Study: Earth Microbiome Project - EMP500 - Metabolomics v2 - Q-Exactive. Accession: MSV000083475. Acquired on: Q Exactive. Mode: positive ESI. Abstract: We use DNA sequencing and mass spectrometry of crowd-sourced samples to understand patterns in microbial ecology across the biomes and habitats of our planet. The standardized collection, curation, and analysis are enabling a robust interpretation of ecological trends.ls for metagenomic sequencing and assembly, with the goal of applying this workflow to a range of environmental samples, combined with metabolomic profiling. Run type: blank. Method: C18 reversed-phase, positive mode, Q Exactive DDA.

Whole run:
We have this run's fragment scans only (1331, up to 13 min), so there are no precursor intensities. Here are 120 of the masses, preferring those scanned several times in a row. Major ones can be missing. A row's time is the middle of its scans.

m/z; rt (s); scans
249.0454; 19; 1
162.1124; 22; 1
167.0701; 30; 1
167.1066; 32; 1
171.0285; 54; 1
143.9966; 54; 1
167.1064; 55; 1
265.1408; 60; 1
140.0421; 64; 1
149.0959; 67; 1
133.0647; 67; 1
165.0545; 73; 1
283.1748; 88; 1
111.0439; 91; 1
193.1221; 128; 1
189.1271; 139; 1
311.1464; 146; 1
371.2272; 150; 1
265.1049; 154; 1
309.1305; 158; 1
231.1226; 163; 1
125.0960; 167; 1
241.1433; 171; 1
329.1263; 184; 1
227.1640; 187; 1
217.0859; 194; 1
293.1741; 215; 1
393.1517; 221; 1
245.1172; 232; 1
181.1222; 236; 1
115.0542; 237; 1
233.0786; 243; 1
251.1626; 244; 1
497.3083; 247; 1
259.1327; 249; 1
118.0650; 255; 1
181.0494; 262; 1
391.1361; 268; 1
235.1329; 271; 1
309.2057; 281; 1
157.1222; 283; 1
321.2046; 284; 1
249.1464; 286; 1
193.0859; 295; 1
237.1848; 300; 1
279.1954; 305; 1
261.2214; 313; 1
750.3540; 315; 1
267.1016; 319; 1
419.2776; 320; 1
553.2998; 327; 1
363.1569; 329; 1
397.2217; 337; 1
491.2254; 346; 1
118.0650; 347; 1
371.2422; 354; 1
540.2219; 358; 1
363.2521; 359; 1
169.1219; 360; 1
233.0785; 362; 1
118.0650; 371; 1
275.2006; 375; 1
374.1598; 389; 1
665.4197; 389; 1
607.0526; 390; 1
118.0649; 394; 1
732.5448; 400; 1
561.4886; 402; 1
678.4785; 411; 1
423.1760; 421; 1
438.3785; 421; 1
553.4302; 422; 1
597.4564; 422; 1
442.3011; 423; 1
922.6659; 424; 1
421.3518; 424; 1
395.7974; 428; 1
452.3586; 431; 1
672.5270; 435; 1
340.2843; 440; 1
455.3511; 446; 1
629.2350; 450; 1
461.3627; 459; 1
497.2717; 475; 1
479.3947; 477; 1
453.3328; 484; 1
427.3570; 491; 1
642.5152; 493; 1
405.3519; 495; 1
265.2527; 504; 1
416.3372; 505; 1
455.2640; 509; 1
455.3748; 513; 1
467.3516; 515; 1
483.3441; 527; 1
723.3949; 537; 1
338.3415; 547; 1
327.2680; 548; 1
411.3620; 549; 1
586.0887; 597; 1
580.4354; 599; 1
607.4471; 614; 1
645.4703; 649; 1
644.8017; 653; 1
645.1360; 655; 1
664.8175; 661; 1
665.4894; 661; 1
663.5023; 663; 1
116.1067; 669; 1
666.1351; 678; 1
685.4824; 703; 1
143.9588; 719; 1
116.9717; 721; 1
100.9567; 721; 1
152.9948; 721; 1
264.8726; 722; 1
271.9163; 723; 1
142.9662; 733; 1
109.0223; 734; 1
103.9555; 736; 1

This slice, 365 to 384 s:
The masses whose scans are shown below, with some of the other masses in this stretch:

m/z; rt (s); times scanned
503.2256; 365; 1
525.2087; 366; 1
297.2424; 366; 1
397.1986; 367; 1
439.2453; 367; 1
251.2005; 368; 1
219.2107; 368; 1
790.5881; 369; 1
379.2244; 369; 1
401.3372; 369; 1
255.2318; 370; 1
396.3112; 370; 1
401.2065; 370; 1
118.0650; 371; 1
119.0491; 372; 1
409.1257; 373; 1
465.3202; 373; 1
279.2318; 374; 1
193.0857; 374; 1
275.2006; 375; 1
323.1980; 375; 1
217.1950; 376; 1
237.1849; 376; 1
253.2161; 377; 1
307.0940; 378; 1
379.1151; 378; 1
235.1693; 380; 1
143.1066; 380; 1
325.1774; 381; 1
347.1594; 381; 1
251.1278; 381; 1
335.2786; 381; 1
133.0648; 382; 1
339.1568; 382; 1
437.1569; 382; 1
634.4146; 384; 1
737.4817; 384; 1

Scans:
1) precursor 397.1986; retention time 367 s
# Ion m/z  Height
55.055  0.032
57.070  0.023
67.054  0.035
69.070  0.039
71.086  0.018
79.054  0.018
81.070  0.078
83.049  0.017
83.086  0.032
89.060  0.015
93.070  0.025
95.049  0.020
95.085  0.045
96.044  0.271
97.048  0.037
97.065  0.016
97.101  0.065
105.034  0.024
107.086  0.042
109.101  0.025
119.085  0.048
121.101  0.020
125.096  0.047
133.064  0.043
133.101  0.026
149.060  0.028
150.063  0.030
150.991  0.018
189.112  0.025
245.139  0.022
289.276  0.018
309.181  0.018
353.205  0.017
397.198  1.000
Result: Ion formula probably C22H30NaO5+. Confidence 0.59.
Peaks:
55.055 = C4H7+
57.070 = C4H9+
67.054 = C5H7+
69.070 = C5H9+
71.086 = C5H11+
79.054 = C6H7+
81.070 = C6H9+
83.049 = C5H7O+
83.086 = C6H11+
93.070 = C7H9+
95.049 = C6H7O+
95.085 = C7H11+
97.065 = C6H9O+
97.101 = C7H13+
105.034 = C7H5O+
107.086 = C8H11+
109.101 = C8H13+
119.085 = C9H11+
121.101 = C9H13+
125.096 = C8H13O+
133.064 = C9H9O+
133.101 = C10H13+
149.060 = C9H9O2+
189.112 = C9H17O4+
245.139 = C12H21O5+ (C10H9Na lost)
397.198 = precursor

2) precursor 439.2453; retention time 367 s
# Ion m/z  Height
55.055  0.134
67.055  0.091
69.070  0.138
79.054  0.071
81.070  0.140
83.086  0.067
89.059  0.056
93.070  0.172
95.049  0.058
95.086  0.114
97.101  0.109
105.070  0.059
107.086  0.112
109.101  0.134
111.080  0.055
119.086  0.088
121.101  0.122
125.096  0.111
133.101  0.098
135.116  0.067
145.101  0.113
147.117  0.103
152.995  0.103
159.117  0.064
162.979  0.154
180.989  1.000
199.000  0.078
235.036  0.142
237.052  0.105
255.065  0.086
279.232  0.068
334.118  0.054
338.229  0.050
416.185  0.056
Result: Ion formula probably C25H36NaO5+. This ion alone may not settle the call. Confidence 0.75.
Peaks:
55.055 = C4H7+
67.055 = C5H7+
69.070 = C5H9+
79.054 = C6H7+
81.070 = C6H9+
83.086 = C6H11+
93.070 = C7H9+
95.049 = C6H7O+
95.086 = C7H11+
97.101 = C7H13+
105.070 = C8H9+
107.086 = C8H11+
109.101 = C8H13+
111.080 = C7H11O+
119.086 = C9H11+
121.101 = C9H13+
125.096 = C8H13O+
133.101 = C10H13+
135.116 = C10H15+
145.101 = C11H13+
147.117 = C11H15+
159.117 = C12H15+
237.052 = C13H10NaO3+
279.232 = C18H31O2+ (C7H5NaO3 lost)

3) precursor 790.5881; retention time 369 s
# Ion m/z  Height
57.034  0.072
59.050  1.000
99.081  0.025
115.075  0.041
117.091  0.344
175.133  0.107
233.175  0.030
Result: [M+NH4]+ of C39H80O14, probably CC(O)COC(C)COC(C)COC(C)COC(C)COC(C)COC(C)COC(C)COC(C)COC(C)COC(C)COC(C)COC(C)CO. Confidence 0.77. Class: Organooxygen compounds.
Peaks:
57.034 = C3H5O+
59.050 = C3H7O+
115.075 = C6H11O2+
117.091 = C6H13O2+
175.133 = C9H19O3+
Candidates for C39H80O14 [M+NH4]+, with the chance of each:
CC(O)COC(C)COC(C)COC(C)COC(C)COC(C)COC(C)COC(C)COC(C)COC(C)COC(C)COC(C)COC(C)CO, p=0.77
something else, p=0.23

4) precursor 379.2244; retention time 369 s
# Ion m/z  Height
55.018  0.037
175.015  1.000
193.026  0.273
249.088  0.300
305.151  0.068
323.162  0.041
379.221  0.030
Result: Ion formula probably C20H36KO4+. This ion alone may not settle the call. Confidence 0.67.
Peaks:
175.015 = C8H8KO2+
193.026 = C8H10KO3+ (C12H26O lost)
249.088 = C12H18KO3+ (C8H18O lost)
305.151 = C16H26KO3+ (C4H10O lost)
323.162 = C16H28KO4+ (C4H8 lost)
379.221 = precursor

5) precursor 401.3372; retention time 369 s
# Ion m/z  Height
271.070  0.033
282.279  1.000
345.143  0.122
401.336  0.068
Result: Tentatively CCCCCCCCCCCCCCCC(=O)NCCN(CCO)CC(=O)O or a related isomer (C22H44N2O4, [M+H]+). Confidence 0.53. Class: Carboxylic acids and derivatives.
Peaks:
282.279 = C18H36NO+ (C4H9NO3 lost)
401.336 = precursor

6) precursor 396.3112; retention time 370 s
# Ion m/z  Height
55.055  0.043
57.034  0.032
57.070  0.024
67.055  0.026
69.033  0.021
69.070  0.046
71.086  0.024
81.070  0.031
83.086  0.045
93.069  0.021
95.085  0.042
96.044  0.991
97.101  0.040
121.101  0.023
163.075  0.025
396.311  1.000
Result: Ion formula probably C23H42NO4+. Confidence 0.54.
Peaks:
55.055 = C4H7+
69.070 = C5H9+
83.086 = C6H11+
95.085 = C7H11+
96.044 = C5H6NO+
97.101 = C7H13+
396.311 = precursor

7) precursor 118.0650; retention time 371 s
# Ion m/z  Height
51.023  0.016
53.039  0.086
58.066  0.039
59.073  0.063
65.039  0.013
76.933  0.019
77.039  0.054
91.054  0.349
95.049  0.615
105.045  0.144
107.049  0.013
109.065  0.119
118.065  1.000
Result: Ion formula C8H8N+; adduct and structure open.

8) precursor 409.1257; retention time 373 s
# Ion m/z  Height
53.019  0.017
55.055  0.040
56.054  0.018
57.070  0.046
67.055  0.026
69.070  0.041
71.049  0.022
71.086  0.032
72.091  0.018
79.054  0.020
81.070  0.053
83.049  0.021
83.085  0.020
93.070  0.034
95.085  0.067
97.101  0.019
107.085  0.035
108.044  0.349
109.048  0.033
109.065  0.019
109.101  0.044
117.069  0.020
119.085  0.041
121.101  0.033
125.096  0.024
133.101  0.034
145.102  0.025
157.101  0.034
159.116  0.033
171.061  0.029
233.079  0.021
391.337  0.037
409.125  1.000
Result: Ion formula probably C21H22NaO7+.

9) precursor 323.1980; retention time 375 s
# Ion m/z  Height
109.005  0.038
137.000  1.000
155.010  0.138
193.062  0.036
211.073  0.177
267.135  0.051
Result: [M+H]+ of C15H31O5P, probably butyl 3-dibutoxyphosphorylpropanoate, CCCCOC(=O)CCP(=O)(OCCCC)OCCCC. Confidence 0.73. Class: Organic phosphonic acids and derivatives.
Peaks:
137.000 = C3H6O4P+ (C12H26O lost)
155.010 = C3H8O5P+ (C12H24 lost)
211.073 = C7H16O5P+ (C8H16 lost)
267.135 = C11H24O5P+ (C4H8 lost)
Candidates for C15H31O5P [M+H]+, with the chance of each:
butyl 3-dibutoxyphosphorylpropanoate, CCCCOC(=O)CCP(=O)(OCCCC)OCCCC, p=0.73
something else, p=0.27

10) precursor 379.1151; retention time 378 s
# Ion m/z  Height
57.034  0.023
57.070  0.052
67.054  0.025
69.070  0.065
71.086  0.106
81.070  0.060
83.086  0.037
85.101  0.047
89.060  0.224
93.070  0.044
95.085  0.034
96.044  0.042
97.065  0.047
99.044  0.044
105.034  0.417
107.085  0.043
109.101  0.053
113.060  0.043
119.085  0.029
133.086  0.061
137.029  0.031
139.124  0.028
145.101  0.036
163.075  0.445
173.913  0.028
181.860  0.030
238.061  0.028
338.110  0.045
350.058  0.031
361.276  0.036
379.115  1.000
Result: Ion formula probably C17H24KO7+. This ion alone may not settle the call. Confidence 0.55.
Peaks:
57.034 = C3H5O+
57.070 = C4H9+
67.054 = C5H7+
69.070 = C5H9+
71.086 = C5H11+
81.070 = C6H9+
83.086 = C6H11+
85.101 = C6H13+
89.060 = C4H9O2+
93.070 = C7H9+
95.085 = C7H11+
97.065 = C6H9O+
99.044 = C5H7O2+
105.034 = C7H5O+
107.085 = C8H11+
109.101 = C8H13+
113.060 = C6H9O2+
119.085 = C9H11+
133.086 = C6H13O3+
145.101 = C11H13+
163.075 = C10H11O2+
379.115 = precursor

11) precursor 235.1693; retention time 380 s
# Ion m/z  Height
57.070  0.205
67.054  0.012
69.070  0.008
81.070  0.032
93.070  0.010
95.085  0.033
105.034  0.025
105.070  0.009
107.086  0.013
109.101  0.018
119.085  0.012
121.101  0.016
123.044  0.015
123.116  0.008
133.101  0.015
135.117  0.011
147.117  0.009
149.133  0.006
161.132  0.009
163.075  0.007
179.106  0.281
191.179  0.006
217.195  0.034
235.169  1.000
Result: [M+H]+ of C15H22O2, probably 3,5-Ditert-butyl-4-hydroxybenzaldehyde, CC(C)(C)c1cc(C=O)cc(C(C)(C)C)c1O. Confidence 0.84.
Peaks:
57.070 = C4H9+ (*C(C)(C)C)
67.054 = C5H7+ (C10H16O2 lost)
81.070 = C6H9+ (C9H14O2 lost)
95.085 = C7H11+ (C8H12O2 lost)
105.034 = C7H5O+ benzoyl
107.086 = C8H11+ (C7H12O2 lost)
109.101 = C8H13+ (C7H10O2 lost)
119.085 = C9H11+ (C6H12O2 lost)
121.101 = C9H13+ (C6H10O2 lost)
123.044 = C7H7O2+ (C8H16 lost)
133.101 = C10H13+ (C5H10O2 lost)
179.106 = C11H15O2+ (*c1cc(C=O)cc(C(C)(C)C)c1O)
235.169 = precursor
Candidates for C15H22O2 [M+H]+, with the chance of each:
3,5-Ditert-butyl-4-hydroxybenzaldehyde, CC(C)(C)c1cc(C=O)cc(C(C)(C)C)c1O, p=0.84
3,5-Di-tert-butylsalicylaldehyde, CC(C)(C)c1cc(C=O)c(O)c(C(C)(C)C)c1, p=0.06
something else, p=0.10

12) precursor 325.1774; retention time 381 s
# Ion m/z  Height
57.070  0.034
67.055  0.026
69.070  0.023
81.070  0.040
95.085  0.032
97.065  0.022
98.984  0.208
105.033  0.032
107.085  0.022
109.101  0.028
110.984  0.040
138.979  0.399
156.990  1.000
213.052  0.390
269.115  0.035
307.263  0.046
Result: Likely formula C14H29O6P ([M+H]+, ion C14H30O6P+). Confidence 0.89. Class: Organic phosphonic acids and derivatives.
Peaks:
98.984 = H4O4P+
138.979 = C2H4O5P+ (C12H26O lost)
156.990 = C2H6O6P+ (C12H24 lost)
213.052 = C6H14O6P+ (C8H16 lost)

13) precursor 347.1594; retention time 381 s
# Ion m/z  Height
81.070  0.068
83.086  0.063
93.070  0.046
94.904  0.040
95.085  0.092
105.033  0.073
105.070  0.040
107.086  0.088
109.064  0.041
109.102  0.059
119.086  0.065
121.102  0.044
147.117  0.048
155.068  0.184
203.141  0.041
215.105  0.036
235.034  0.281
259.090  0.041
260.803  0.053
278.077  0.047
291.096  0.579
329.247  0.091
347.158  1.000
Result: Comes out with scan 12, and together they fit one molecule, C14H29O6P, as [M+H]+ there and [M+Na]+ here. That would make the ion C14H29NaO6P+.
Peaks:
81.070 = C6H9+
83.086 = C6H11+
93.070 = C7H9+
95.085 = C7H11+
105.033 = C7H5O+
105.070 = C8H9+
107.086 = C8H11+
109.064 = C7H9O+
109.102 = C8H13+
119.086 = C9H11+
121.102 = C9H13+
147.117 = C11H15+
155.068 = C6H12NaO3+ (C8H17O3P lost)
235.034 = C6H13NaO6P+ (C8H16 lost)
291.096 = C10H21NaO6P+ (C4H8 lost)
347.158 = precursor
Candidates for C14H29O6P [M+Na]+, with the chance of each:
CCCCOC(=O)COP(=O)(OCCCC)OCCCC (in silico), p=0.17
something else, p=0.83

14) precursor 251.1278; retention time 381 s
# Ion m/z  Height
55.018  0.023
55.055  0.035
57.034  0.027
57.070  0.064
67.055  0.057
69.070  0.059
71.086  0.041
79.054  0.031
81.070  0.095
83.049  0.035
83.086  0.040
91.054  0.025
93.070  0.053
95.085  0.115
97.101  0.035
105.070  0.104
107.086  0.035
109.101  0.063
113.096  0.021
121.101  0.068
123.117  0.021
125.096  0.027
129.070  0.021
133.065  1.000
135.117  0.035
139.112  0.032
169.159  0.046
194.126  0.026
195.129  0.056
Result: Likely formula C14H18O4 ([M+H]+, ion C14H19O4+). Confidence 0.70.
Peaks:
57.070 = C4H9+ (C10H10O4 lost)
67.055 = C5H7+ (C9H12O4 lost)
69.070 = C5H9+ (C9H10O4 lost)
71.086 = C5H11+ (C9H8O4 lost)
81.070 = C6H9+ (C8H10O4 lost)
93.070 = C7H9+ (C7H10O4 lost)
95.085 = C7H11+ (C7H8O4 lost)
105.070 = C8H9+ (C6H10O4 lost)
109.101 = C8H13+ (C6H6O4 lost)
121.101 = C9H13+ (C5H6O4 lost)
133.065 = C9H9O+ (C5H10O3 lost)

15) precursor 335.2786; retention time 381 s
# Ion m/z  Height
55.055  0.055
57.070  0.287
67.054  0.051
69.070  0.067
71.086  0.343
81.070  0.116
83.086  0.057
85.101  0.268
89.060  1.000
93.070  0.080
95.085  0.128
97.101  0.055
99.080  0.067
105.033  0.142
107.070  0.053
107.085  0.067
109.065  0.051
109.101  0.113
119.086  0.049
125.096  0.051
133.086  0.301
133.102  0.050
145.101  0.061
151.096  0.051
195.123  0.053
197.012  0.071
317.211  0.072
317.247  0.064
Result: Tentatively 2-[2-[2-(2-decoxyethoxy)ethoxy]ethoxy]ethanol, CCCCCCCCCCOCCOCCOCCOCCO or a related isomer (C18H38O5, [M+H]+). Confidence 0.65.
Peaks:
55.055 = C4H7+
57.070 = C4H9+
67.054 = C5H7+
69.070 = C5H9+
71.086 = C5H11+
81.070 = C6H9+
83.086 = C6H11+
85.101 = C6H13+
93.070 = C7H9+
95.085 = C7H11+
97.101 = C7H13+
99.080 = C6H11O+
107.070 = C4H11O3+
107.085 = C8H11+
109.065 = C7H9O+
109.101 = C8H13+
119.086 = C9H11+
125.096 = C8H13O+
133.102 = C10H13+
145.101 = C11H13+
151.096 = C6H15O4+ (C12H24O lost)
195.123 = C8H19O5+ (C10H20 lost)

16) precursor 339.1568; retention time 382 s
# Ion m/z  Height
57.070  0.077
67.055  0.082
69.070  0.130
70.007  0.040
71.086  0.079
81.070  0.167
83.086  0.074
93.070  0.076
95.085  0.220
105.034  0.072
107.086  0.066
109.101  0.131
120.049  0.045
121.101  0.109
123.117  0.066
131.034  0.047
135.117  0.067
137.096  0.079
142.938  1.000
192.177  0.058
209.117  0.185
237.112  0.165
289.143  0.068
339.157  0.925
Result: By mass alone: 137.096 C9H13O+, 135.117 C10H15+, 123.117 C9H15+, 121.101 C9H13+, 109.101 C8H13+, 107.086 C8H11+, 95.085 C7H11+, 93.070 C7H9+, 83.086 C6H11+, 81.070 C6H9+, 71.086 C5H11+, 69.070 C5H9+, 67.055 C5H7+, 57.070 C4H9+.

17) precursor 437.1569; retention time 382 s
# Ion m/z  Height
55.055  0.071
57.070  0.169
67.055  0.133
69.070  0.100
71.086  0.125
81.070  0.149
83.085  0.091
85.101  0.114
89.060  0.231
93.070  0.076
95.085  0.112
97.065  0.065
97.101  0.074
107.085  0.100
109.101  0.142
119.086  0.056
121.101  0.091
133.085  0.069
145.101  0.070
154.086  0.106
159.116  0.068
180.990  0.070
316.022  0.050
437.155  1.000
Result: Likely formula C23H26O7 ([M+Na]+, ion C23H26NaO7+). Confidence 0.88.
Peaks:
55.055 = C4H7+
57.070 = C4H9+
67.055 = C5H7+
69.070 = C5H9+
71.086 = C5H11+
81.070 = C6H9+
83.085 = C6H11+
85.101 = C6H13+
89.060 = C4H9O2+
93.070 = C7H9+
95.085 = C7H11+
97.065 = C6H9O+
97.101 = C7H13+
107.085 = C8H11+
109.101 = C8H13+
119.086 = C9H11+
121.101 = C9H13+
133.085 = C6H13O3+
145.101 = C11H13+
437.155 = precursor

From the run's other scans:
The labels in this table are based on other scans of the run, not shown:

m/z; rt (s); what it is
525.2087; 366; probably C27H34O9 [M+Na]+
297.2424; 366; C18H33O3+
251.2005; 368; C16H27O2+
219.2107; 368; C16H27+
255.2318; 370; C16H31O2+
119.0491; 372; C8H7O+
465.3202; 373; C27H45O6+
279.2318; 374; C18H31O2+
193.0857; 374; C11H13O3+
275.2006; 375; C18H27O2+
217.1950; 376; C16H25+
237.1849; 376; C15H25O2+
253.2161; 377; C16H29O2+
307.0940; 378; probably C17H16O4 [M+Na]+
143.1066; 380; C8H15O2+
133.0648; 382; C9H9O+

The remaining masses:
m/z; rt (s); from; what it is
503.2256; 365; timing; probably [M+H]+ of the molecule that gives 525.2087 (C27H34O9)
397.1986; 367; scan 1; tentatively C22H30NaO5+
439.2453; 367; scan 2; tentatively C25H36NaO5+
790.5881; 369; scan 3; likely CC(O)COC(C)COC(C)COC(C)COC(C)COC(C)COC(C)COC(C)COC(C)COC(C)COC(C)COC(C)COC(C)CO, C39H80O14 [M+NH4]+, usually a lab contaminant
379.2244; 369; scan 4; tentatively C20H36KO4+
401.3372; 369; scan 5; tentatively CCCCCCCCCCCCCCCC(=O)NCCN(CCO)CC(=O)O or an isomer, C22H44N2O4 [M+H]+, usually a lab contaminant
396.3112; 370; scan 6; tentatively C23H42NO4+
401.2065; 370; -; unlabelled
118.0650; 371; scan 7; probably C8H8N+
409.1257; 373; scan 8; tentatively C21H22NaO7+
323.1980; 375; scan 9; likely butyl 3-dibutoxyphosphorylpropanoate, C15H31O5P [M+H]+, usually a lab contaminant
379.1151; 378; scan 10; tentatively C17H24KO7+
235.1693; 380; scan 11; likely 3,5-Ditert-butyl-4-hydroxybenzaldehyde, C15H22O2 [M+H]+, usually a lab contaminant
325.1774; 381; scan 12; probably C14H29O6P [M+H]+
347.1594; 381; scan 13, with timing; probably [M+Na]+ of the molecule that gives 325.1774 (C14H29O6P)
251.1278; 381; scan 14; probably C14H18O4 [M+H]+
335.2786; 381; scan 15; tentatively 2-[2-[2-(2-decoxyethoxy)ethoxy]ethoxy]ethanol or an isomer, C18H38O5 [M+H]+, usually a lab contaminant
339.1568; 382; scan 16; unlabelled
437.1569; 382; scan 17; probably C23H26O7 [M+Na]+
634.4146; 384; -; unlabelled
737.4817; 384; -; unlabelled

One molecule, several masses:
- At 366 s, 2 masses probably come from one molecule, C27H34O9: 525.2087 [M+Na]+ and 503.2256 [M+H]+.
- At 381 s, 2 masses probably come from one molecule, C14H29O6P: 325.1774 [M+H]+ and 347.1594 [M+Na]+.